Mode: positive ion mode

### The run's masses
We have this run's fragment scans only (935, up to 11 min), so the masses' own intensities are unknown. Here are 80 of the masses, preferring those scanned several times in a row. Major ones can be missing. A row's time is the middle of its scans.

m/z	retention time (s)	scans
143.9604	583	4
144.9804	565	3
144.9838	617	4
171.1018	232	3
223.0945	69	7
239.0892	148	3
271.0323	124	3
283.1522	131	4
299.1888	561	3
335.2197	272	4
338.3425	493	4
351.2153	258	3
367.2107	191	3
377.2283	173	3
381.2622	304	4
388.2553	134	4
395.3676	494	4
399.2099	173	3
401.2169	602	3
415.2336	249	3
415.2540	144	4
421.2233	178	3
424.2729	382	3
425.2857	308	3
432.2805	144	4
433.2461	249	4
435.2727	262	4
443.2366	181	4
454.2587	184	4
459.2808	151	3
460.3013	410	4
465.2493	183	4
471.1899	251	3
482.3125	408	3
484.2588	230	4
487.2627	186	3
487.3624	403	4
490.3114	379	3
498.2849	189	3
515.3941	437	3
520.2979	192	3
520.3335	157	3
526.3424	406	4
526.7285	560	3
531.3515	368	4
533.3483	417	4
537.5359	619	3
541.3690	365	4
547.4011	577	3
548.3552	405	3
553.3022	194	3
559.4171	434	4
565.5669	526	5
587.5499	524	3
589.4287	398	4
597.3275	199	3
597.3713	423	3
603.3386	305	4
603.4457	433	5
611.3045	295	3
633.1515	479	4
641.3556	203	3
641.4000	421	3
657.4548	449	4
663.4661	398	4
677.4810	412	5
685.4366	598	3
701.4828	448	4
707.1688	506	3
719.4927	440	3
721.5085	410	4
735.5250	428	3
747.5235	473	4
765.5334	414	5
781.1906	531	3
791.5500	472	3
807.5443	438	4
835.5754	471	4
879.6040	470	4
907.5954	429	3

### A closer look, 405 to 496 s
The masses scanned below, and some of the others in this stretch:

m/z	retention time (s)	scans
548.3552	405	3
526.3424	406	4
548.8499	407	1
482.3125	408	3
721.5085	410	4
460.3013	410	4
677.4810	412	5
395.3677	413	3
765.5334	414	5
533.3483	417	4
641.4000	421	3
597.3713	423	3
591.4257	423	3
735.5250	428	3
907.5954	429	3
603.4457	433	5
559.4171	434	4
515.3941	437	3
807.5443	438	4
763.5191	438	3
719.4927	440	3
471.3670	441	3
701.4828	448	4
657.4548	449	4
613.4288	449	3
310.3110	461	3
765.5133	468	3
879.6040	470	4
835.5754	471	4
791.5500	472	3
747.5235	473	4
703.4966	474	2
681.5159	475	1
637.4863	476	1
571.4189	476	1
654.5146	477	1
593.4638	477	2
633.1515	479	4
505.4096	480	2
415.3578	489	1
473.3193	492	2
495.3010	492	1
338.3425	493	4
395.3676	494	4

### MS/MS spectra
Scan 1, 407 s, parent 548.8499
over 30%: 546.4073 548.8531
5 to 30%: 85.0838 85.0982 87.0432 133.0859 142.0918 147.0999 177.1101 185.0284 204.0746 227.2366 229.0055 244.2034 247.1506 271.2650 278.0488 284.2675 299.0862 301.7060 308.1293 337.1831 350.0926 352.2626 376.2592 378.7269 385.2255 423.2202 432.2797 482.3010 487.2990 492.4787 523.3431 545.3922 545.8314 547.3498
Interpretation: Low-mass fragments fit 133.0859 C6H13O3+, 87.0432 C4H7O2+. No confident formula. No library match.

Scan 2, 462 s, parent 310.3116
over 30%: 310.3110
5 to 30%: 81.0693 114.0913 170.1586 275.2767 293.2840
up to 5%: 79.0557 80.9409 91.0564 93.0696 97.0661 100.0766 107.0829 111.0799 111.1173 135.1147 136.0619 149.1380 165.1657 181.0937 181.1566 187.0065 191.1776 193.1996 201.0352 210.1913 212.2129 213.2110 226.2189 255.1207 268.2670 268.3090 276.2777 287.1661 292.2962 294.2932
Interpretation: Tentative composition C20H40NO+.

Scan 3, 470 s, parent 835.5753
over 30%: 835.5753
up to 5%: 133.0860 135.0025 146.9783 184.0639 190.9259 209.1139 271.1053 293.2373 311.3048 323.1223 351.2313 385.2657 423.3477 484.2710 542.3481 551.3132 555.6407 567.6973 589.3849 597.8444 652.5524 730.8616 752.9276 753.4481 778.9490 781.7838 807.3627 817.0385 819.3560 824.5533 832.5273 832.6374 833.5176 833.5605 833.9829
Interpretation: Tentative composition C42H84NaO14+. Another ion of the same compound would help confirm this.

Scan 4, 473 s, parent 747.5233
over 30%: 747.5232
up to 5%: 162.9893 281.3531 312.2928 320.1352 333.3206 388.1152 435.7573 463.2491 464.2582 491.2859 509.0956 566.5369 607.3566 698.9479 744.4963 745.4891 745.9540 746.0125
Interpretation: Tentative composition C38H76NaO12+. This scan alone may not settle the call.

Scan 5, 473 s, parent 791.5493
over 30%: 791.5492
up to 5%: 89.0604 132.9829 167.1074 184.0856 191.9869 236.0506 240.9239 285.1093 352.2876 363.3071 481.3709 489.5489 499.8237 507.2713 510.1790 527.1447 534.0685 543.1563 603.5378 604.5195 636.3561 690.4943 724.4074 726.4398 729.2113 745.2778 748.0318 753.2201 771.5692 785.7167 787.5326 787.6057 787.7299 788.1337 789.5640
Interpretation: Ion formula C40H80NaO13+; adduct and structure open. Another ion of the same compound would help confirm this.

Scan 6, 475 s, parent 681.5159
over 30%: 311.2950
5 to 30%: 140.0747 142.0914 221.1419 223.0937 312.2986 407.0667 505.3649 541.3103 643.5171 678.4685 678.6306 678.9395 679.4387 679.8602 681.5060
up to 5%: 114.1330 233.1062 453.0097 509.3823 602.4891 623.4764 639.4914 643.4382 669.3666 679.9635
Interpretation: C36H73O11+; most likely C36H72O11 as [M+H]+. No structure assigned. This scan alone may not settle the call. (p = 0.77).
Candidates for C36H72O11 [M+H]+, with the chance of each:
  CCCCCCCCCCCCCCCCCC(=O)OCCOCCOCCOCCOCCOCCOCCOCCOCCO, p=0.28
  other, p=0.72
Fragment ions:
  311.2950 C20H39O2+
  681.5060 precursor

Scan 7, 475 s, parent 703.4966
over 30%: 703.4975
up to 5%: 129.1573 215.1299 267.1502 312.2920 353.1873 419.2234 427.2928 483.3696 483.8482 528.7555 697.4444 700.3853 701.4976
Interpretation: Comes out with scan 6, and the two masses fit one molecule, C36H72O11, as [M+H]+ there and [M+Na]+ here. So this ion is probably C36H72NaO11+.

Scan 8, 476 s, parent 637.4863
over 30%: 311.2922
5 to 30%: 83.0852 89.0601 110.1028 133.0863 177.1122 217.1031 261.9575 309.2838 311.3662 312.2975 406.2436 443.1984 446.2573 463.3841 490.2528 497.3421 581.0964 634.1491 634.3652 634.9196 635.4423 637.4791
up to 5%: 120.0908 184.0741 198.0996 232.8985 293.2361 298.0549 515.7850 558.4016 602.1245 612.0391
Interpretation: Tentative composition C34H69O10+. This scan alone may not settle the call.

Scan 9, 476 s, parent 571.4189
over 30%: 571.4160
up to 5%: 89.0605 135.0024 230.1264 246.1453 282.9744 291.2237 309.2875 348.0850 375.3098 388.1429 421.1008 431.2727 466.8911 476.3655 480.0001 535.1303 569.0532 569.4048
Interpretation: Tentative composition C30H60NaO8+. Another ion of the same compound would help confirm this.

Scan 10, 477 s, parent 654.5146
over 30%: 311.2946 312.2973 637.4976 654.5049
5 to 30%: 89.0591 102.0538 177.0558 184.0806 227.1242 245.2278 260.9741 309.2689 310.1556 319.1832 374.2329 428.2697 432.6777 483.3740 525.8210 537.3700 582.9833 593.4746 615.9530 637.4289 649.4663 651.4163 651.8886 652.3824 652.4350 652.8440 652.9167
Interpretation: C34H72NO10+; most likely C34H68O10 as [M+NH4]+. No structure assigned.

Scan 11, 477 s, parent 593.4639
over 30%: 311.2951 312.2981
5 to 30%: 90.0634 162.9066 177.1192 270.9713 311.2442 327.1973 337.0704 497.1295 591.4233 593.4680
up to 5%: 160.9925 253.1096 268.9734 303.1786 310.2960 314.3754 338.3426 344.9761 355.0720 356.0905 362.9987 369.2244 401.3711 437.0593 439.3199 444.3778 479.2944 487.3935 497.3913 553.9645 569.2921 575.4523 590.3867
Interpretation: [M+H]+ of C32H64O9; a weak lead is CCCCCCCCCCCCCCCCCC(=O)OCCOCCOCCOCCOCCOCCOCCO or something close to it. This scan alone may not settle the call. (p = 0.62).
Fragment ions:
  311.2951 C20H39O2+
  593.4680 precursor

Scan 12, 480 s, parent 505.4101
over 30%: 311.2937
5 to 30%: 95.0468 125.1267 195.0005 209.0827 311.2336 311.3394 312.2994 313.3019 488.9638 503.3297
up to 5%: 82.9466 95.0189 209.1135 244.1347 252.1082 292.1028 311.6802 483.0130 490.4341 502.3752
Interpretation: Tentative composition C28H57O7+. Another ion of the same compound would help confirm this. (p = 0.55).
Fragment ions:
  311.2937 C20H39O2+

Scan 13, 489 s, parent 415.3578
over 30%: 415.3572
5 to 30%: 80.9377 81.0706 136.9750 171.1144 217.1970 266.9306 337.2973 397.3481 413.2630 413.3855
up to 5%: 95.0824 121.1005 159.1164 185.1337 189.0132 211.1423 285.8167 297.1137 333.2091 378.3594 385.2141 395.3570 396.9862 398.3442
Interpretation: Tentative composition C28H47O2+. This scan alone may not settle the call.

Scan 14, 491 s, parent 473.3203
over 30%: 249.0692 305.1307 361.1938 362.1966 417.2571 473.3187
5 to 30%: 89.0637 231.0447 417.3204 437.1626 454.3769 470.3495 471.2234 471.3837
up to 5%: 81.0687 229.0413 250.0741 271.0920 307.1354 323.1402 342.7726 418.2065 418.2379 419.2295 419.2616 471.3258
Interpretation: Mass differences fit C4H8 to 417.2571. Formula candidates: C36H41+ 0.29. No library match.

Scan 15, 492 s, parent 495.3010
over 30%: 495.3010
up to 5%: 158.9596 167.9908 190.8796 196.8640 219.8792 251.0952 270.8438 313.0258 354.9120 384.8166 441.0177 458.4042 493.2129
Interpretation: Ion formula C29H45NaO3P+; adduct and structure open. Another ion of the same compound would help confirm this.

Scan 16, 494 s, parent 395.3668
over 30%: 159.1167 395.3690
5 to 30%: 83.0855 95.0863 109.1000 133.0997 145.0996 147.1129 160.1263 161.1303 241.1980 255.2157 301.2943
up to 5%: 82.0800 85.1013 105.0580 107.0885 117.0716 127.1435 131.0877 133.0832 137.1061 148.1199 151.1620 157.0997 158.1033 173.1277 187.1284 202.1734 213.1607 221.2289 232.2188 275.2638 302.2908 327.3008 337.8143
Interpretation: Low-mass fragments fit 159.1167 C12H15+, 147.1129 C6H15N2O2+, 85.1013 C6H13+, 83.0855 C6H11+. No confident formula. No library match.

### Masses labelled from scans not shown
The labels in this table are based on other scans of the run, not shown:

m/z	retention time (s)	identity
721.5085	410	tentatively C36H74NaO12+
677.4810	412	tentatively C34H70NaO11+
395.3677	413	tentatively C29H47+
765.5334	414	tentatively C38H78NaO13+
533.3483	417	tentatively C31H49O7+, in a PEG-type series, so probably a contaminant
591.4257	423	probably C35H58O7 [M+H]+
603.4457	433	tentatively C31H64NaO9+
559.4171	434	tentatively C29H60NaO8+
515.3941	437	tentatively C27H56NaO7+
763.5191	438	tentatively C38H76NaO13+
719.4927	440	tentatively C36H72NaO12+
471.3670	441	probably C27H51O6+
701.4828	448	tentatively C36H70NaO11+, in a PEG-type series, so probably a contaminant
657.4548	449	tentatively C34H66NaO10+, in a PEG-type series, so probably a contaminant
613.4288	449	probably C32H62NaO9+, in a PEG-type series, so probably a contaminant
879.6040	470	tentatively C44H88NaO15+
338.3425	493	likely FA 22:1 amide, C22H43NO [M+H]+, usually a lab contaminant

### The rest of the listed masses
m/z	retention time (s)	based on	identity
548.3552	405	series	probably a PEG-type polymer or detergent, one of a series with steps of C2H4O
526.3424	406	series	probably a PEG-type polymer or detergent, one of a series with steps of C2H4O
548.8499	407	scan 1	unknown
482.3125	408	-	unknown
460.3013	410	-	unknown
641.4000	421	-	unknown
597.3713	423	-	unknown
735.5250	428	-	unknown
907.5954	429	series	probably a PEG-type polymer or detergent, one of a series with steps of C2H4O
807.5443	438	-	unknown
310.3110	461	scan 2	tentatively C20H40NO+
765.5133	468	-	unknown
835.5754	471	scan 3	tentatively C42H84NaO14+
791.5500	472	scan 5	probably C40H80NaO13+
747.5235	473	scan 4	tentatively C38H76NaO12+
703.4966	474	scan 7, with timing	probably [M+Na]+ of the molecule that gives 681.5159 (C36H72O11)
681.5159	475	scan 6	probably C36H72O11 [M+H]+
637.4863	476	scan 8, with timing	probably [M+H]+ of the molecule that gives 654.5146 (C34H68O10)
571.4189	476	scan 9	tentatively C30H60NaO8+
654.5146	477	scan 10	probably C34H68O10 [M+NH4]+
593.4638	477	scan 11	tentatively CCCCCCCCCCCCCCCCCC(=O)OCCOCCOCCOCCOCCOCCOCCO or an isomer, C32H64O9 [M+H]+, usually a lab contaminant
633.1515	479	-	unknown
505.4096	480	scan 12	tentatively C28H57O7+
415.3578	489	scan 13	tentatively C28H47O2+
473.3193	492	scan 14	unknown
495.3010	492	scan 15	probably C29H45NaO3P+
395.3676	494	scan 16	unknown

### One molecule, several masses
- At 475 s, 2 masses probably come from one molecule, C36H72O11: 681.5159 [M+H]+ and 703.4966 [M+Na]+.
- At 477 s, 2 masses probably come from one molecule, C34H68O10: 654.5146 [M+NH4]+ and 637.4863 [M+H]+.